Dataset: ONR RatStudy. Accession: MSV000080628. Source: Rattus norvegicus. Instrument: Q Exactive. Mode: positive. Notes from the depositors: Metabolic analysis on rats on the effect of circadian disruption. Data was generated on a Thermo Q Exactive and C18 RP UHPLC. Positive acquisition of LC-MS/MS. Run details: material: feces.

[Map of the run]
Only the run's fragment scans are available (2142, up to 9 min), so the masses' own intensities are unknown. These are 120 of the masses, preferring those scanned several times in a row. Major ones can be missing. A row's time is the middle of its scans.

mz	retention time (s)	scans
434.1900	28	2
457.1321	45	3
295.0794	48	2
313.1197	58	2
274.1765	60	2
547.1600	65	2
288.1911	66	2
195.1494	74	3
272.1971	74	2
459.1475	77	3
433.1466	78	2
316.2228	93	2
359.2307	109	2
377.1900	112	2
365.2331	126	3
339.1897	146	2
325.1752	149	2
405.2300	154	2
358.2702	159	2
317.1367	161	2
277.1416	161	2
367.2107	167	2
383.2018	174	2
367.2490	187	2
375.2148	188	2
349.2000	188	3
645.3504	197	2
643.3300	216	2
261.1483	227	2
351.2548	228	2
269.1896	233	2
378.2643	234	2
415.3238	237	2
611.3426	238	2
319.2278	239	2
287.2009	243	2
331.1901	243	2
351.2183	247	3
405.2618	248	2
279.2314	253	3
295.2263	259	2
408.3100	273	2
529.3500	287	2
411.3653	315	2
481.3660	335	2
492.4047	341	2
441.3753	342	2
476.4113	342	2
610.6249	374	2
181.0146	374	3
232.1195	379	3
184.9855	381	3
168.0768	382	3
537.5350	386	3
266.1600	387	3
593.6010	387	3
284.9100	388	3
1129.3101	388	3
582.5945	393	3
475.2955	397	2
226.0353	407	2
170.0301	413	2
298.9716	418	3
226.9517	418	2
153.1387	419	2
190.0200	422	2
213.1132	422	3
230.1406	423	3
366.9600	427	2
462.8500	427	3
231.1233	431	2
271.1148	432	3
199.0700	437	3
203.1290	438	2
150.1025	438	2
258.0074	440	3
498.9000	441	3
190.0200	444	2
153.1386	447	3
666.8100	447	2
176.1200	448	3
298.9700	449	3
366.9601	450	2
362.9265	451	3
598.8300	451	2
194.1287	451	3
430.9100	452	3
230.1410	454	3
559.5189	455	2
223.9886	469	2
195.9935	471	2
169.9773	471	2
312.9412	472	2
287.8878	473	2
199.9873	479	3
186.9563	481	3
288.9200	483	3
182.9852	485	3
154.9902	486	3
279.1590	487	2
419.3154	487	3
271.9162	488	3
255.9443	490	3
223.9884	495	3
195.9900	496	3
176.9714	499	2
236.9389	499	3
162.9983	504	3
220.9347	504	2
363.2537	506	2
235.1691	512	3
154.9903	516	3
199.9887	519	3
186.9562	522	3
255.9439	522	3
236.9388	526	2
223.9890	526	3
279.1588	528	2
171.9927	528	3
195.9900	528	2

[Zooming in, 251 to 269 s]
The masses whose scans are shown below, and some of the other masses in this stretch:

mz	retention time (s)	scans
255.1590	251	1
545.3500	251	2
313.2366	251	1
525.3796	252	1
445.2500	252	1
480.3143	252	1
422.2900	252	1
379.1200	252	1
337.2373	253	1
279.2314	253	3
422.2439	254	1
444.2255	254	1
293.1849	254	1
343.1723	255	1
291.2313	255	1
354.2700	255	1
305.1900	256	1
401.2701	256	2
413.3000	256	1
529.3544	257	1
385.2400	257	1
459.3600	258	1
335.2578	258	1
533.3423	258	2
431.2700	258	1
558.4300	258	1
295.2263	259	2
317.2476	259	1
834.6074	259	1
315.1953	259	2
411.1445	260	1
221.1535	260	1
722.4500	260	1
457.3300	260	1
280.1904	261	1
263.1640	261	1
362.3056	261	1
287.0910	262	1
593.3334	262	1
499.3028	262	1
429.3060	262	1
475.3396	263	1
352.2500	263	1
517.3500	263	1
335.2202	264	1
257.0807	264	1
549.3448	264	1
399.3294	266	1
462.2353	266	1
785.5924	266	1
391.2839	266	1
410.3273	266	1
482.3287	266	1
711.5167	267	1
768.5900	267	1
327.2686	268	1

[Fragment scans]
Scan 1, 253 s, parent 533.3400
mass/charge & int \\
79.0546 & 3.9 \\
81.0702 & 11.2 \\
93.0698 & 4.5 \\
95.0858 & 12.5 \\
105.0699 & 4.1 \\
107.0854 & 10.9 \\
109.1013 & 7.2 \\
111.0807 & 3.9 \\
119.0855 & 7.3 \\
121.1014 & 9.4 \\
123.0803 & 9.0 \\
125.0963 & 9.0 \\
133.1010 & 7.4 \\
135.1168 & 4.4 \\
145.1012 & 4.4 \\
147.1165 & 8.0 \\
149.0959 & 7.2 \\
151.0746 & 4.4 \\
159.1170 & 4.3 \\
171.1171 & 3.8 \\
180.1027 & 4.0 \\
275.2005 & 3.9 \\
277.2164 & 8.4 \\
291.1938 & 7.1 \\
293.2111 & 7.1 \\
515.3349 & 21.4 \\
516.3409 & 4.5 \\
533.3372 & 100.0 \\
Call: By mass alone: 171.1171 C13H15+, 159.1170 C12H15+, 147.1165 C11H15+, 145.1012 C11H13+, 135.1168 C10H15+, 133.1010 C10H13+, 121.1014 C9H13+, 119.0855 C9H11+, 109.1013 C8H13+, 107.0854 C8H11+, 105.0699 C8H9+, 95.0858 C7H11+, 93.0698 C7H9+, 81.0702 C6H9+, 79.0546 C6H7+.

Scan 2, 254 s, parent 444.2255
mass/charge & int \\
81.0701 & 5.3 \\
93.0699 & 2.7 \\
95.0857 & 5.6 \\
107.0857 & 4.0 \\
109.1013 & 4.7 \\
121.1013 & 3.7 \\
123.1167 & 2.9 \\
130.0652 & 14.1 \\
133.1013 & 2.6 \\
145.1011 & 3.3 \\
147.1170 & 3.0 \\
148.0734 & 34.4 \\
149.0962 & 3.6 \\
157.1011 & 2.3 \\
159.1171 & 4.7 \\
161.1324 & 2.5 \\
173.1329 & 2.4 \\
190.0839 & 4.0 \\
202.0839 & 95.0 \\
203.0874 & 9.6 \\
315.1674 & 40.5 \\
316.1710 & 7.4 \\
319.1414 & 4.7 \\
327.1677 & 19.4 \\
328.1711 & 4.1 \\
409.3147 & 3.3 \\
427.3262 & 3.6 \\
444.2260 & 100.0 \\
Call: Ion formula probably C25H31N3NaO3+. A better scan would help confirm this. Estimated probability 0.85.
Fragment ions:
- 444.2260: C25H31N3NaO3+ precursor
- 327.1677: C17H24N2NaO3+
- 319.1414: C18H20N2NaO2+
- 315.1674: C16H24N2NaO3+
- 202.0839: C10H13NNaO2+
- 190.0839: C9H13NNaO2+
- 159.1171: C12H15+
- 148.0734: C7H11NNaO+
- 130.0652: C9H8N+
- 109.1013: C8H13+
- 107.0857: C8H11+
- 95.0857: C7H11+
- 81.0701: C6H9+

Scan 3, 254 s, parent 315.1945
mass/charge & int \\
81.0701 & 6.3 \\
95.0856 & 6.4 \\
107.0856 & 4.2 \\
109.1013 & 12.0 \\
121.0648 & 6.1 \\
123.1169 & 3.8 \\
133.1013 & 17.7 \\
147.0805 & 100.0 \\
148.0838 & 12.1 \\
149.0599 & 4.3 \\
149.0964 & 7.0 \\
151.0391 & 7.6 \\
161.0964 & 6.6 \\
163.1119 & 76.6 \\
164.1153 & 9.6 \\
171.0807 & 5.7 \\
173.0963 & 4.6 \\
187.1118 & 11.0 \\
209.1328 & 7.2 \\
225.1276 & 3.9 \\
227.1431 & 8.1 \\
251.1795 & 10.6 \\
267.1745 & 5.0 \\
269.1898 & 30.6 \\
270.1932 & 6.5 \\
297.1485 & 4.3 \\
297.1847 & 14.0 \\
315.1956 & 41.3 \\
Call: Ion formula C20H27O3+; adduct and structure open. Estimated probability 1.00.
Fragment ions:
- 315.1956: C20H27O3+ precursor
- 297.1847: C20H25O2+
- 269.1898: C19H25O+
- 267.1745: C19H23O+
- 251.1795: C19H23+
- 227.1431: C16H19O+
- 209.1328: C16H17+
- 187.1118: C13H15O+
- 173.0963: C12H13O+
- 171.0807: C12H11O+
- 163.1119: C11H15O+
- 161.0964: C11H13O+
- 151.0391: C8H7O3+
- 149.0964: C10H13O+
- 149.0599: C9H9O2+
- 147.0805: C10H11O+
- 133.1013: C10H13+
- 121.0648: C8H9O+
- 109.1013: C8H13+
- 107.0856: C8H11+
- 95.0856: C7H11+
- 81.0701: C6H9+

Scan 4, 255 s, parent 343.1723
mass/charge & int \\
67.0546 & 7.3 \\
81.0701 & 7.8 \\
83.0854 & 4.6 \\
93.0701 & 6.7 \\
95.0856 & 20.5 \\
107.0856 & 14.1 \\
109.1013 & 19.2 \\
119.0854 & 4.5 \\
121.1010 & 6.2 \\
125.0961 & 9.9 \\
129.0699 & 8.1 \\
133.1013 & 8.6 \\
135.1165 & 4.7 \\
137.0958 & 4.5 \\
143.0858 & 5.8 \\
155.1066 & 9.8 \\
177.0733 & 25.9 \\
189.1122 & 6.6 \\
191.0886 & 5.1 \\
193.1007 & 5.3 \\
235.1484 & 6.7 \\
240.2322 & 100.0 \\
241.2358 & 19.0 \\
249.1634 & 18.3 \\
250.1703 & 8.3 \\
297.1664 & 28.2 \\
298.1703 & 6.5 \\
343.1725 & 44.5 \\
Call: Losses from the precursor: CH2O2 to 297.1664. By mass alone: 143.0858 C11H11+, 133.1013 C10H13+, 129.0699 C10H9+, 121.1010 C9H13+, 109.1013 C8H13+, 107.0856 C8H11+, 95.0856 C7H11+, 93.0701 C7H9+, 81.0701 C6H9+, 67.0546 C5H7+.

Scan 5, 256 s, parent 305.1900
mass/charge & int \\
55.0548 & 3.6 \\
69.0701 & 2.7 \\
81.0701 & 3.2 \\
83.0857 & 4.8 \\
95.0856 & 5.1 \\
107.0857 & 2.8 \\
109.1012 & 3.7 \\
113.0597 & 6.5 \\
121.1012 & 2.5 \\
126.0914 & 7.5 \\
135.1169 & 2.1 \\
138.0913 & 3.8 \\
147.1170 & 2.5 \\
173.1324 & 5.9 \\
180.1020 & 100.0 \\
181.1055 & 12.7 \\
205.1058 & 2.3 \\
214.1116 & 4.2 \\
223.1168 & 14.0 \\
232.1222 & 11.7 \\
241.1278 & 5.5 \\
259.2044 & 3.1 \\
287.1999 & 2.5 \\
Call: By mass alone: 173.1324 C13H17+, 95.0856 C7H11+.

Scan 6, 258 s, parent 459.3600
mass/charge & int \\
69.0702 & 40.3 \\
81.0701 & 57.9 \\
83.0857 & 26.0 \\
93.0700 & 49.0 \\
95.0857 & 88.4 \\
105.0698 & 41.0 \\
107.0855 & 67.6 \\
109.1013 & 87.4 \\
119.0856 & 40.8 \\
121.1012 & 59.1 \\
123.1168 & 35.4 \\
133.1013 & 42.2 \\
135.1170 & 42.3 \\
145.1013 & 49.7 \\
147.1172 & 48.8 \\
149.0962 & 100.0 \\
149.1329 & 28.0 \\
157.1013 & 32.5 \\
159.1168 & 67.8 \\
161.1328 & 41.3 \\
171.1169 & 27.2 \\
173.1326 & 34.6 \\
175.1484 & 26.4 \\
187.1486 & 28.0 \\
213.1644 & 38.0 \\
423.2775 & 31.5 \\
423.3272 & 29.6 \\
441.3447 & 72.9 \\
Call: Level 4: C33H47O+.
Fragment ions:
- 213.1644: C16H21+
- 187.1486: C14H19+
- 175.1484: C13H19+
- 173.1326: C13H17+
- 171.1169: C13H15+
- 161.1328: C12H17+
- 159.1168: C12H15+
- 157.1013: C12H13+
- 149.1329: C11H17+
- 149.0962: C10H13O+
- 147.1172: C11H15+
- 145.1013: C11H13+
- 135.1170: C10H15+
- 133.1013: C10H13+
- 123.1168: C9H15+
- 121.1012: C9H13+
- 119.0856: C9H11+
- 109.1013: C8H13+
- 107.0855: C8H11+
- 105.0698: C8H9+
- 95.0857: C7H11+
- 93.0700: C7H9+
- 83.0857: C6H11+
- 81.0701: C6H9+
- 69.0702: C5H9+

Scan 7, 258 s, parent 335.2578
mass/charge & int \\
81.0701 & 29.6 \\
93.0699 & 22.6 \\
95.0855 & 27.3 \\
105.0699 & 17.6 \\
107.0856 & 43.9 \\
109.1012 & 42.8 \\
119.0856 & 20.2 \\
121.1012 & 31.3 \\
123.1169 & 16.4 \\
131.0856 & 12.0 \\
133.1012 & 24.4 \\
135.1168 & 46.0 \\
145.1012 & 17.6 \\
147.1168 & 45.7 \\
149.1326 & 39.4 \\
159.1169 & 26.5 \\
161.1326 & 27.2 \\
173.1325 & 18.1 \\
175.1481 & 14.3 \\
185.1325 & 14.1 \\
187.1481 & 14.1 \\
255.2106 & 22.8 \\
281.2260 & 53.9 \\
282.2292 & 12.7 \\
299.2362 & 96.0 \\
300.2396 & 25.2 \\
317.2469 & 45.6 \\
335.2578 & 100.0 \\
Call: Tentative: 11-Keto-pregnanediol (C21H34O3, [M+H]+), CC(O)C1CCC2C3CCC4CC(O)CCC4(C)C3C(=O)CC12C, or a close isomer. (Lipids and lipid-like molecules > Steroids and steroid derivatives).
Fragment ions:
- 335.2578: C21H35O3+ precursor
- 317.2469: C21H33O2+
- 299.2362: C21H31O+
- 281.2260: C21H29+
- 255.2106: C19H27+
- 187.1481: C14H19+
- 175.1481: C13H19+
- 173.1325: C13H17+
- 161.1326: C12H17+
- 159.1169: C12H15+
- 149.1326: C11H17+
- 147.1168: C11H15+
- 145.1012: C11H13+
- 135.1168: C10H15+
- 133.1012: C10H13+
- 131.0856: C10H11+
- 123.1169: C9H15+
- 121.1012: C9H13+
- 119.0856: C9H11+
- 109.1012: C8H13+
- 107.0856: C8H11+
- 105.0699: C8H9+
- 95.0855: C7H11+

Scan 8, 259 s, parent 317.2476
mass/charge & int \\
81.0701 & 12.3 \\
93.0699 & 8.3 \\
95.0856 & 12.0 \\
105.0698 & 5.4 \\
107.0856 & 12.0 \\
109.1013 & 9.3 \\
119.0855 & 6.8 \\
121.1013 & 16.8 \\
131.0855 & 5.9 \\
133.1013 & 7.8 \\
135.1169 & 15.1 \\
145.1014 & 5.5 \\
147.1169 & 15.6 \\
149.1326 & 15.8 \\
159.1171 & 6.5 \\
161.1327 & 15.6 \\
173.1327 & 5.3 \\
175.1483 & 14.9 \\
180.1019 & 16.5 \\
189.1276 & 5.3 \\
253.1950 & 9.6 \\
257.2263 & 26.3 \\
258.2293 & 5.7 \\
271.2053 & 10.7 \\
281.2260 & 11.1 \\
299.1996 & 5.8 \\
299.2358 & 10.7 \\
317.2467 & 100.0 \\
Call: Appears at about the same time as scan 7, and the two masses fit one molecule, C21H34O3, as [M+H]+ there and [M+H-H2O]+ here. So this ion is probably C21H33O2+.
Fragment ions:
- 317.2467: C21H33O2+ precursor
- 299.2358: C21H31O+
- 281.2260: C21H29+
- 271.2053: C19H27O+
- 257.2263: C19H29+
- 253.1950: C19H25+
- 189.1276: C13H17O+
- 175.1483: C13H19+
- 173.1327: C13H17+
- 161.1327: C12H17+
- 159.1171: C12H15+
- 149.1326: C11H17+
- 147.1169: C11H15+
- 145.1014: C11H13+
- 135.1169: C10H15+
- 133.1013: C10H13+
- 131.0855: C10H11+
- 121.1013: C9H13+
- 119.0855: C9H11+
- 109.1013: C8H13+
- 107.0856: C8H11+
- 105.0698: C8H9+
- 95.0856: C7H11+
- 93.0699: C7H9+
- 81.0701: C6H9+

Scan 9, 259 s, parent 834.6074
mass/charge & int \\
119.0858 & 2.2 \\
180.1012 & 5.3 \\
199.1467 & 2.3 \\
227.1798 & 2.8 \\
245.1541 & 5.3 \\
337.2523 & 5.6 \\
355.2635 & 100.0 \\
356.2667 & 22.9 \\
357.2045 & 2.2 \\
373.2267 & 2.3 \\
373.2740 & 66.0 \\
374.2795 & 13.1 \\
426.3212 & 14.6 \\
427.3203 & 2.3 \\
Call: Ion formula C48H84NO10+; adduct and structure open. Estimated probability 0.97. Class: Steroids and steroid derivatives.
Fragment ions:
- 426.3212: C24H44NO5+
- 373.2740: C24H37O3+
- 355.2635: C24H35O2+
- 337.2523: C24H33O+
- 245.1541: C16H21O2+
- 180.1012: C10H14NO2+

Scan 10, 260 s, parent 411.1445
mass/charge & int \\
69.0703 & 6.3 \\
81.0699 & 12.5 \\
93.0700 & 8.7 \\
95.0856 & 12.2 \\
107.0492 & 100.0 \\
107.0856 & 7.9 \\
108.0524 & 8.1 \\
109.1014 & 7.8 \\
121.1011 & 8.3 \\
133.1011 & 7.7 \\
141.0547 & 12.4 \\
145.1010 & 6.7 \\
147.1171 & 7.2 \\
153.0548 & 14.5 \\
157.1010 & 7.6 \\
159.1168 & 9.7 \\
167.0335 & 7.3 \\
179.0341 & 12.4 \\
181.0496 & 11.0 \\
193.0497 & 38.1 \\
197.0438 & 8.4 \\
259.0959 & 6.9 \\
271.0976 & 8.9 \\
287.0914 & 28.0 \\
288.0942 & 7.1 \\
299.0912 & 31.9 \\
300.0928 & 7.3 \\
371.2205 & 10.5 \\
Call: Likely formula C23H22O7 ([M+H]+, ion C23H23O7+). Estimated probability 0.97. Class: Diarylheptanoids.
Chance of each structure for C23H22O7 [M+H]+:
- COc1cc(O)c(Cc2ccccc2O)c(O)c1C(=O)C(O)Cc1ccc(O)cc1 (in silico), p=15%
- other, p=85%
Fragment ions:
- 299.0912: C17H15O5+
- 287.0914: C16H15O5+
- 271.0976: C16H15O4+
- 259.0959: C15H15O4+
- 197.0438: C9H9O5+
- 193.0497: C10H9O4+
- 181.0496: C9H9O4+
- 179.0341: C9H7O4+
- 167.0335: C8H7O4+
- 159.1168: C12H15+
- 157.1010: C12H13+
- 153.0548: C8H9O3+
- 147.1171: C11H15+
- 145.1010: C11H13+
- 141.0547: C7H9O3+
- 133.1011: C10H13+
- 121.1011: C9H13+
- 109.1014: C8H13+
- 107.0856: C8H11+
- 107.0492: C7H7O+
- 95.0856: C7H11+
- 93.0700: C7H9+
- 81.0699: C6H9+
- 69.0703: C5H9+

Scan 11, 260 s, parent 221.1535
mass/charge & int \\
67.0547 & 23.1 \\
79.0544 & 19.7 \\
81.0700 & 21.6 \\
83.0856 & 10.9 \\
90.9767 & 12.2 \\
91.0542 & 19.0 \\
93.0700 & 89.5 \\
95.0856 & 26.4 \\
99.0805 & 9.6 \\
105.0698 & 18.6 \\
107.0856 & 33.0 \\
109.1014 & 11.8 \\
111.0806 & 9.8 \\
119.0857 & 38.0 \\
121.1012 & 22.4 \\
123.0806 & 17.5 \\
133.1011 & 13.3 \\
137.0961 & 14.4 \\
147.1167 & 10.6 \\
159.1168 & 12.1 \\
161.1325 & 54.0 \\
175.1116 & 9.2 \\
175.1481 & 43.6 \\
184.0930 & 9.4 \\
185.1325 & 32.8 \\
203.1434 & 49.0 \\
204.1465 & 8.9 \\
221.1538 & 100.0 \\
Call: Ion formula C14H21O2+; adduct and structure open. Estimated probability 1.00.
Fragment ions:
- 221.1538: C14H21O2+ precursor
- 203.1434: C14H19O+
- 185.1325: C14H17+
- 175.1481: C13H19+
- 175.1116: C12H15O+
- 161.1325: C12H17+
- 159.1168: C12H15+
- 147.1167: C11H15+
- 137.0961: C9H13O+
- 133.1011: C10H13+
- 123.0806: C8H11O+
- 121.1012: C9H13+
- 119.0857: C9H11+
- 111.0806: C7H11O+
- 109.1014: C8H13+
- 107.0856: C8H11+
- 105.0698: C8H9+
- 99.0805: C6H11O+
- 95.0856: C7H11+
- 93.0700: C7H9+
- 91.0542: C7H7+
- 83.0856: C6H11+
- 81.0700: C6H9+
- 79.0544: C6H7+
- 67.0547: C5H7+

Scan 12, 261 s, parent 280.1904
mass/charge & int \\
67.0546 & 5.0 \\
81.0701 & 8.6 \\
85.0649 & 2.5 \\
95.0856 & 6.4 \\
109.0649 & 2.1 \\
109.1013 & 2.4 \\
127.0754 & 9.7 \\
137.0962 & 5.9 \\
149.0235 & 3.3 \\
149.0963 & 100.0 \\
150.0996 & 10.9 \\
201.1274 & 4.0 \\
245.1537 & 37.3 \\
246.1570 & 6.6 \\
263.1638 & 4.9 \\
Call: Likely formula C16H22O3 ([M+NH4]+, ion C16H26NO3+). Estimated probability 0.99.
Chance of each structure for C16H22O3 [M+NH4]+:
- CC(=CCc1c(O)cc(C)c(C)c1C)CCC(=O)O, p=9%
- Cc1cc(C)c2c(c1C)OC(C)(CCC(=O)O)CC2 (in silico), p=7%
- other, p=84%
Fragment ions:
- 263.1638: C16H23O3+
- 245.1537: C16H21O2+
- 201.1274: C14H17O+
- 149.0963: C10H13O+
- 137.0962: C9H13O+
- 127.0754: C7H11O2+
- 95.0856: C7H11+
- 81.0701: C6H9+
- 67.0546: C5H7+

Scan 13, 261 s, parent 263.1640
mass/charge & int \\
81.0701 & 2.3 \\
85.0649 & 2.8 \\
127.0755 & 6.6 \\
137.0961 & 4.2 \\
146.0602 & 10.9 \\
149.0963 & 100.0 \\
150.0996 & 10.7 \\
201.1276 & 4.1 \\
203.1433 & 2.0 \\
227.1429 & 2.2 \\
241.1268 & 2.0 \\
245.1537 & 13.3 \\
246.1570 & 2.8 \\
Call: Elutes with scan 12, and the two masses fit one molecule, C16H22O3, as [M+NH4]+ there and [M+H]+ here. The ion is then C16H23O3+.
Fragment ions:
- 245.1537: C16H21O2+
- 201.1276: C14H17O+
- 149.0963: C10H13O+
- 137.0961: C9H13O+
- 127.0755: C7H11O2+

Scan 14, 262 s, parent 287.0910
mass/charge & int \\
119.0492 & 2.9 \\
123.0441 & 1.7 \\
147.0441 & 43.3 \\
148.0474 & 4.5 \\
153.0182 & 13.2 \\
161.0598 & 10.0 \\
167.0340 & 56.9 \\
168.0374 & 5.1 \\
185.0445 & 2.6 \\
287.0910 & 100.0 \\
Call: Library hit: Sakuranetin; C16H14O5; [M+H]+; COc1cc(O)c2c(c1)OC(c1ccc(O)cc1)CC2=O. (Phenylpropanoids and polyketides > Flavonoids).
Fragment ions:
- 287.0910: C16H15O5+ precursor
- 167.0340: C8H7O4+
- 147.0441: C9H7O2+
- 123.0441: C7H7O2+
- 119.0492: C8H7O+

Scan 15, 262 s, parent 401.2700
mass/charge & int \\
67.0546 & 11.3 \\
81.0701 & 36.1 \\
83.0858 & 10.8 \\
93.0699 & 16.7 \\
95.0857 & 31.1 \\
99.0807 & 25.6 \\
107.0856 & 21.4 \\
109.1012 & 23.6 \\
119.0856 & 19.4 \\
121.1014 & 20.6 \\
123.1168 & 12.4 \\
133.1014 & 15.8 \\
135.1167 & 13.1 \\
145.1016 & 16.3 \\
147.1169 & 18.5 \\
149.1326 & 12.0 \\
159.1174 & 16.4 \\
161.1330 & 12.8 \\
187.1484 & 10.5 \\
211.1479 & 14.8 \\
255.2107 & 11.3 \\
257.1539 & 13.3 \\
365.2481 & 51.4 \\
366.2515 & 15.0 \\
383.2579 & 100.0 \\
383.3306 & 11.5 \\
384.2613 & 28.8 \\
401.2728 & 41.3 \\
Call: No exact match. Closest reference: 9-acetyl-17-hydroxy-10,14-dimethyl-20-oxahexacyclo[11.9.0.0<2,10>.0<4,9>.0<14, 19>.0<19,21>]docosane, CC(=O)C12CCCCC1CC1C3CC4OC45CC(O)CCC5(C)C3CCC12C ([M+H]+ 387.2894), shifted by +13.9793 (+O -H2). That gives C25H36O4 ([M+H]+). The scaffold is a hypothesis.
Fragment ions:
- 401.2728: C25H37O4+ precursor
- 383.2579: C25H35O3+
- 365.2481: C25H33O2+
- 211.1479: C16H19+
- 187.1484: C14H19+
- 161.1330: C12H17+
- 159.1174: C12H15+
- 149.1326: C11H17+
- 147.1169: C11H15+
- 145.1016: C11H13+
- 135.1167: C10H15+
- 133.1014: C10H13+
- 121.1014: C9H13+
- 119.0856: C9H11+
- 109.1012: C8H13+
- 107.0856: C8H11+
- 95.0857: C7H11+
- 93.0699: C7H9+
- 81.0701: C6H9+
- 67.0546: C5H7+

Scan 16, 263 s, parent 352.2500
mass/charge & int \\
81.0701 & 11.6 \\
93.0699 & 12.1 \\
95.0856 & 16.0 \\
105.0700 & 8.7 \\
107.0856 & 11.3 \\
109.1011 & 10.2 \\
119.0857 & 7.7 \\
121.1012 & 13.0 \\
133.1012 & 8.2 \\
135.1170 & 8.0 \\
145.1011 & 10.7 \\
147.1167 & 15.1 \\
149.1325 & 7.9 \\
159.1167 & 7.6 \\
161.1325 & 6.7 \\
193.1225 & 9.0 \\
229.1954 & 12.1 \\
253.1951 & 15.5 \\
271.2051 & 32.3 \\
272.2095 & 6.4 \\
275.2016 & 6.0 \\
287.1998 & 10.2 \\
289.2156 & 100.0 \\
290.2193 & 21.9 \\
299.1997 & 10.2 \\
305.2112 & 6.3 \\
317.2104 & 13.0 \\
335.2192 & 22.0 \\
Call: Likely formula C20H30O4 ([M+NH4]+, ion C20H34NO4+). Estimated probability 0.98.
Fragment ions:
- 317.2104: C20H29O3+
- 305.2112: C19H29O3+
- 299.1997: C20H27O2+
- 289.2156: C19H29O2+
- 287.1998: C19H27O2+
- 275.2016: C18H27O2+
- 271.2051: C19H27O+
- 253.1951: C19H25+
- 229.1954: C17H25+
- 193.1225: C12H17O2+
- 161.1325: C12H17+
- 159.1167: C12H15+
- 149.1325: C11H17+
- 147.1167: C11H15+
- 145.1011: C11H13+
- 135.1170: C10H15+
- 133.1012: C10H13+
- 121.1012: C9H13+
- 119.0857: C9H11+
- 109.1011: C8H13+
- 107.0856: C8H11+
- 105.0700: C8H9+
- 95.0856: C7H11+
- 93.0699: C7H9+
- 81.0701: C6H9+

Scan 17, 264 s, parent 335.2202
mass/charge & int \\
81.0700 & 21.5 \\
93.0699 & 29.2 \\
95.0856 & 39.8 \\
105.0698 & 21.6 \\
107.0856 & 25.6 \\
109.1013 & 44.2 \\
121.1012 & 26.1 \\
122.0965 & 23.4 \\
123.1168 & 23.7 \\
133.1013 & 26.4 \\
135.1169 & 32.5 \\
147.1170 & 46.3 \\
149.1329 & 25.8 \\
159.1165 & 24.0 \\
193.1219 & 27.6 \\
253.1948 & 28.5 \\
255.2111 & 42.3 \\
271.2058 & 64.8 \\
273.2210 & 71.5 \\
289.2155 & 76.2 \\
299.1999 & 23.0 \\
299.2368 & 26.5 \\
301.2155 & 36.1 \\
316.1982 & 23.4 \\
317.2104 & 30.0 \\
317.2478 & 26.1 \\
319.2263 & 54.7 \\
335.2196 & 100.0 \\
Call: Ion formula C20H31O4+; adduct and structure open. Estimated probability 0.99.
Fragment ions:
- 335.2196: C20H31O4+ precursor
- 317.2104: C20H29O3+
- 299.1999: C20H27O2+
- 289.2155: C19H29O2+
- 273.2210: C19H29O+
- 271.2058: C19H27O+
- 255.2111: C19H27+
- 253.1948: C19H25+
- 193.1219: C12H17O2+
- 159.1165: C12H15+
- 149.1329: C11H17+
- 147.1170: C11H15+
- 135.1169: C10H15+
- 133.1013: C10H13+
- 123.1168: C9H15+
- 121.1012: C9H13+
- 109.1013: C8H13+
- 107.0856: C8H11+
- 105.0698: C8H9+
- 95.0856: C7H11+
- 93.0699: C7H9+
- 81.0700: C6H9+

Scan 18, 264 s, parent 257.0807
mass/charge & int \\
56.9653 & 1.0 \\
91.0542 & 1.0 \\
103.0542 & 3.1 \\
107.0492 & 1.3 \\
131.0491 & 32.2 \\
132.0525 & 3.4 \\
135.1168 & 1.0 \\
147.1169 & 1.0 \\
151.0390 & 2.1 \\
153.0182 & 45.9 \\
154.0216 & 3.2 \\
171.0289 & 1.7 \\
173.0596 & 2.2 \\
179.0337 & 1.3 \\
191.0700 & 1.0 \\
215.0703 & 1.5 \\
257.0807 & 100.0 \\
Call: [M+H]+ of Pinocembrin (C15H12O4); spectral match. O=C1CC(c2ccccc2)Oc2cc(O)cc(O)c21 A positional isomer or stereoisomer could give the same spectrum. Class: Phenylpropanoids and polyketides / Flavonoids.
Fragment ions:
- 257.0807: C15H13O4+ precursor
- 215.0703: C13H11O3+
- 191.0700: C11H11O3+
- 179.0337: C9H7O4+ (piece *C1CC(=O)c2c(O)cc(O)cc2O1)
- 173.0596: C11H9O2+
- 153.0182: C7H5O4+
- 151.0390: C8H7O3+
- 131.0491: C9H7O+
- 107.0492: C7H7O+
- 103.0542: C8H7+

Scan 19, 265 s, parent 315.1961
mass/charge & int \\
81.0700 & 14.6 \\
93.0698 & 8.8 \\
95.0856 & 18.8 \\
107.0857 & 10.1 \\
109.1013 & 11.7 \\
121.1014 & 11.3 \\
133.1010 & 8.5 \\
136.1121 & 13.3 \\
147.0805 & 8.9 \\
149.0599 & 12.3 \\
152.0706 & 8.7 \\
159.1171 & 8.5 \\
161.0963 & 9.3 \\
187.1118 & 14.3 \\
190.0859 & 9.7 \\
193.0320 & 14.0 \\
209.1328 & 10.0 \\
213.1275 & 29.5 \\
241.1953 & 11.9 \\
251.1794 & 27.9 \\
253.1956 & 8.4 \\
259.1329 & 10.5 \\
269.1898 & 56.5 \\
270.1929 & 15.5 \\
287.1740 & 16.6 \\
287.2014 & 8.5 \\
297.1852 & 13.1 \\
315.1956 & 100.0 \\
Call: Ion formula C20H27O3+; adduct and structure open. Estimated probability 1.00. Class: Prenol lipids.
Fragment ions:
- 315.1956: C20H27O3+ precursor
- 297.1852: C20H25O2+
- 287.2014: C19H27O2+
- 269.1898: C19H25O+
- 259.1329: C16H19O3+
- 253.1956: C19H25+
- 251.1794: C19H23+
- 241.1953: C18H25+
- 213.1275: C15H17O+
- 209.1328: C16H17+
- 187.1118: C13H15O+
- 161.0963: C11H13O+
- 159.1171: C12H15+
- 149.0599: C9H9O2+
- 147.0805: C10H11O+
- 133.1010: C10H13+
- 121.1014: C9H13+
- 109.1013: C8H13+
- 107.0857: C8H11+
- 95.0856: C7H11+
- 93.0698: C7H9+
- 81.0700: C6H9+

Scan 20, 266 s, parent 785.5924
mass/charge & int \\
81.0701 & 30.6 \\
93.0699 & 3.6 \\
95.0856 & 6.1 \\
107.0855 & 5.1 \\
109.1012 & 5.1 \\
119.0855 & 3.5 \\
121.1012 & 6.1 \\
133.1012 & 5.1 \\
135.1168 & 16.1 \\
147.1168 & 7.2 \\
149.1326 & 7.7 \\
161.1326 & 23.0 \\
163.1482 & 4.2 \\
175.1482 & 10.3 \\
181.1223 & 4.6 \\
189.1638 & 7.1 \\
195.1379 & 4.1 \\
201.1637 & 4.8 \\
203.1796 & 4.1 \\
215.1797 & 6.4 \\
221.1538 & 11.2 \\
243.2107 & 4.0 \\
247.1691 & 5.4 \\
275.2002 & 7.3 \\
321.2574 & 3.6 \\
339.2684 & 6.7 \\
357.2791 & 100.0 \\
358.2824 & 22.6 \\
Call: Ion formula C48H81O8+; adduct and structure open. Estimated probability 1.00. Class: Steroids and steroid derivatives.
Fragment ions:
- 357.2791: C24H37O2+
- 339.2684: C24H35O+
- 275.2002: C18H27O2+
- 247.1691: C16H23O2+
- 221.1538: C14H21O2+
- 215.1797: C16H23+
- 203.1796: C15H23+
- 201.1637: C15H21+
- 195.1379: C12H19O2+
- 189.1638: C14H21+
- 181.1223: C11H17O2+
- 175.1482: C13H19+
- 163.1482: C12H19+
- 161.1326: C12H17+
- 149.1326: C11H17+
- 147.1168: C11H15+
- 135.1168: C10H15+
- 133.1012: C10H13+
- 121.1012: C9H13+
- 109.1012: C8H13+
- 107.0855: C8H11+
- 95.0856: C7H11+
- 81.0701: C6H9+

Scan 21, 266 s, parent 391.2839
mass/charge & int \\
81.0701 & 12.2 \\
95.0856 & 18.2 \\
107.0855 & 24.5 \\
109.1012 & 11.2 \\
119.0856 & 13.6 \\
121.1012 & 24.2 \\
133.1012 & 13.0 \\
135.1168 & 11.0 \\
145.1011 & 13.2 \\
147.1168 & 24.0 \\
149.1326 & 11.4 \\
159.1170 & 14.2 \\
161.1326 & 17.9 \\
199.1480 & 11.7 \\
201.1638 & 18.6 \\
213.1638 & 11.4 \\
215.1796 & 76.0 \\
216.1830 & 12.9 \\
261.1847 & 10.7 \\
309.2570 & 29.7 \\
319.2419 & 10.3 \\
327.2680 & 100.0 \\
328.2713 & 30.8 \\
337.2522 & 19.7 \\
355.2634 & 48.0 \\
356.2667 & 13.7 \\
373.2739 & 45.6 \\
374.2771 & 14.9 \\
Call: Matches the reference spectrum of 12-Ketolithocholic acid. Formula C24H38O4, ion [M+H]+, structure C1CC2(C)C(CCC3C2CC(=O)C2(C)C(C(C)CCC(=O)O)CCC32)CC1O. Compound class: Steroids and steroid derivatives.
Fragment ions:
- 373.2739: C24H37O3+
- 355.2634: C24H35O2+
- 337.2522: C24H33O+
- 327.2680: C23H35O+
- 319.2419: C24H31+
- 309.2570: C23H33+
- 261.1847: C17H25O2+
- 215.1796: C16H23+
- 213.1638: C16H21+
- 201.1638: C15H21+
- 199.1480: C15H19+
- 161.1326: C12H17+
- 159.1170: C12H15+
- 149.1326: C11H17+
- 147.1168: C11H15+
- 145.1011: C11H13+
- 135.1168: C10H15+
- 133.1012: C10H13+
- 121.1012: C9H13+
- 119.0856: C9H11+
- 109.1012: C8H13+
- 107.0855: C8H11+
- 95.0856: C7H11+

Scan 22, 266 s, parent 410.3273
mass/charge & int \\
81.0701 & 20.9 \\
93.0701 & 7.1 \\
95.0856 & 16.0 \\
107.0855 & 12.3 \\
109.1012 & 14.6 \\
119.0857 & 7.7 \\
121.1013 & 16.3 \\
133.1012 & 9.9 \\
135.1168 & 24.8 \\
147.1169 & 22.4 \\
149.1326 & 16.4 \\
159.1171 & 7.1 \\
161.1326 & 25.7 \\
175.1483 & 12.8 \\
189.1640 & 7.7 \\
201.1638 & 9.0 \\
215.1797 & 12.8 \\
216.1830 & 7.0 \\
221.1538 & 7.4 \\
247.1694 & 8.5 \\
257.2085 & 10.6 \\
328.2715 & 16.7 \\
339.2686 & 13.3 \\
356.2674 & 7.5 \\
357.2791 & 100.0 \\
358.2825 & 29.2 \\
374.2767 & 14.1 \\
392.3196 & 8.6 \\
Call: Likely Deoxycholic acid, CC(CCC(=O)O)C1CCC2C3CCC4CC(O)CCC4(C)C3CC(O)C12C or a close isomer (C24H40O4, [M+NH4]+). Estimated probability 0.83. Class: Steroids and steroid derivatives.
Chance of each structure for C24H40O4 [M+NH4]+:
- Deoxycholic acid, CC(CCC(=O)O)C1CCC2C3CCC4CC(O)CCC4(C)C3CC(O)C12C, p=40%
- Hyodeoxycholic acid, CC(CCC(=O)O)C1CCC2C3CC(O)C4CC(O)CCC4(C)C3CCC12C, p=8%
- ChenoDeoxyCholic acid, CC(CCC(=O)O)C1CCC2C3C(O)CC4CC(O)CCC4(C)C3CCC12C, p=8%
- CC(CCC(=O)O)C1CCC2C3CCC4CC(O)CCC4(C)C3C(O)CC12C, p=4%
- 11beta,12beta-Dihydroxy-5beta-cholan-24-oic Acid, CC(CCC(=O)O)C1CCC2C3CCC4CCCCC4(C)C3C(O)C(O)C12C, p=4%
- other, p=36%
Fragment ions:
- 357.2791: C24H37O2+
- 339.2686: C24H35O+
- 221.1538: C14H21O2+
- 215.1797: C16H23+
- 201.1638: C15H21+
- 189.1640: C14H21+
- 175.1483: C13H19+
- 161.1326: C12H17+
- 159.1171: C12H15+
- 149.1326: C11H17+
- 147.1169: C11H15+
- 135.1168: C10H15+
- 133.1012: C10H13+
- 121.1013: C9H13+
- 119.0857: C9H11+
- 109.1012: C8H13+
- 107.0855: C8H11+
- 95.0856: C7H11+
- 93.0701: C7H9+
- 81.0701: C6H9+

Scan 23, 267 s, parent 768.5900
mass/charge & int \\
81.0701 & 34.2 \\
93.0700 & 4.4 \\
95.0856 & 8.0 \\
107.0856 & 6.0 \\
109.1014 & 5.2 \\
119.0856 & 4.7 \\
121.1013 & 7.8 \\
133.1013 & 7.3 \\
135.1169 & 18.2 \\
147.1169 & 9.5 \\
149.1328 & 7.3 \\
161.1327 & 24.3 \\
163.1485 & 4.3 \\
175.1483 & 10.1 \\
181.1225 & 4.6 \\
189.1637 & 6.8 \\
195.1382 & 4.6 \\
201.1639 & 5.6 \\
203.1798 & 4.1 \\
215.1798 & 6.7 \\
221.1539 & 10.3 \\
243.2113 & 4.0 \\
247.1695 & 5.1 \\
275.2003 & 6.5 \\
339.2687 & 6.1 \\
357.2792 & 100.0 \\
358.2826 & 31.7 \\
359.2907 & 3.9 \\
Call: By mass alone: 161.1327 C12H17+, 149.1328 C11H17+, 147.1169 C11H15+, 135.1169 C10H15+, 133.1013 C10H13+, 121.1013 C9H13+, 109.1014 C8H13+, 107.0856 C8H11+, 95.0856 C7H11+, 81.0701 C6H9+.

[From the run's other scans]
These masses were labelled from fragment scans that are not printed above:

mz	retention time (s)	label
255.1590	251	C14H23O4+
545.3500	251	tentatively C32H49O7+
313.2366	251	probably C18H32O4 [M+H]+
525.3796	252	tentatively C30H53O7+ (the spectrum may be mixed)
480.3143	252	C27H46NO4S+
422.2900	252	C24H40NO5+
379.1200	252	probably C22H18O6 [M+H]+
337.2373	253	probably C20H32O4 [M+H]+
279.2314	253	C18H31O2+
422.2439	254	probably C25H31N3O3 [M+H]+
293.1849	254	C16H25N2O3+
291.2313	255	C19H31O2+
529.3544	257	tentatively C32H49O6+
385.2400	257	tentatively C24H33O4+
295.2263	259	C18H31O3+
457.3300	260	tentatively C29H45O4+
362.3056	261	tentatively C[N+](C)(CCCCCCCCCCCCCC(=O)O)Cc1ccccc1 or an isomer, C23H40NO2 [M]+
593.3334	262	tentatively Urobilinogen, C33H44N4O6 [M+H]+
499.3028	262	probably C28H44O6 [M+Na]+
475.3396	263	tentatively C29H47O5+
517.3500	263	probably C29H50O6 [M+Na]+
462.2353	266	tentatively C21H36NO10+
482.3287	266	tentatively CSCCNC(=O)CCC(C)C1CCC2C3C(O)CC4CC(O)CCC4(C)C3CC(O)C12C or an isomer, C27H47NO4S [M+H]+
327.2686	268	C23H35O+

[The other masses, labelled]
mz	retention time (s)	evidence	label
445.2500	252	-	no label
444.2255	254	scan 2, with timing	probably [M+Na]+ of the molecule that gives 422.2439 (C25H31N3O3)
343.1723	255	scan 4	no label
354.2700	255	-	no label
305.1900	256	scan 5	no label
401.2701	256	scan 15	probably C25H36O4 [M+H]+
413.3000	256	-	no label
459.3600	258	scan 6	C33H47O+
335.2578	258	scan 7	tentatively 11-Keto-pregnanediol or an isomer, C21H34O3 [M+H]+
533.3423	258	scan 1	no label
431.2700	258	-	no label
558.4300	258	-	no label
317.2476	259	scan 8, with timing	probably [M+H-H2O]+ of the molecule that gives 335.2578 (tentatively 11-Keto-pregnanediol or an isomer)
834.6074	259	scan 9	C48H84NO10+
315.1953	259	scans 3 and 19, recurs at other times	C20H27O3+ (perhaps background, or a peak's tail)
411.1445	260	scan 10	probably C23H22O7 [M+H]+
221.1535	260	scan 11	C14H21O2+
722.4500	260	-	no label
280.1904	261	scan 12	probably C16H22O3 [M+NH4]+
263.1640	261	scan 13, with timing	probably [M+H]+ of the molecule that gives 280.1904 (C16H22O3)
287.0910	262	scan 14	putatively Sakuranetin, C16H14O5 [M+H]+
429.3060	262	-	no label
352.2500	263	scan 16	probably C20H30O4 [M+NH4]+
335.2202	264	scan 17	C20H31O4+
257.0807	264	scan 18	putatively Pinocembrin, C15H12O4 [M+H]+
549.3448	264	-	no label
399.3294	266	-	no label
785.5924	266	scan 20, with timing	probably [2M+H]+ of the molecule that gives 410.3273 (likely Deoxycholic acid or an isomer)
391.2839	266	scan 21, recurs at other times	putatively 12-Ketolithocholic acid, C24H38O4 [M+H]+ (perhaps background, or a peak's tail)
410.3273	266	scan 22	likely Deoxycholic acid or an isomer, C24H40O4 [M+NH4]+
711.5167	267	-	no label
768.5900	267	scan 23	no label

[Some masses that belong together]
- At 254 s, 2 masses probably come from one molecule, C25H31N3O3: 422.2439 [M+H]+ and 444.2255 [M+Na]+.
- At 258 s, 2 masses probably come from one molecule, tentatively 11-Keto-pregnanediol or an isomer (C21H34O3): 335.2578 [M+H]+ and 317.2476 [M+H-H2O]+.
- At 261 s, 2 masses probably come from one molecule, C16H22O3: 280.1904 [M+NH4]+ and 263.1640 [M+H]+.
- At 266 s, 2 masses probably come from one molecule, likely Deoxycholic acid or an isomer (C24H40O4): 410.3273 [M+NH4]+ and 785.5924 [2M+H]+.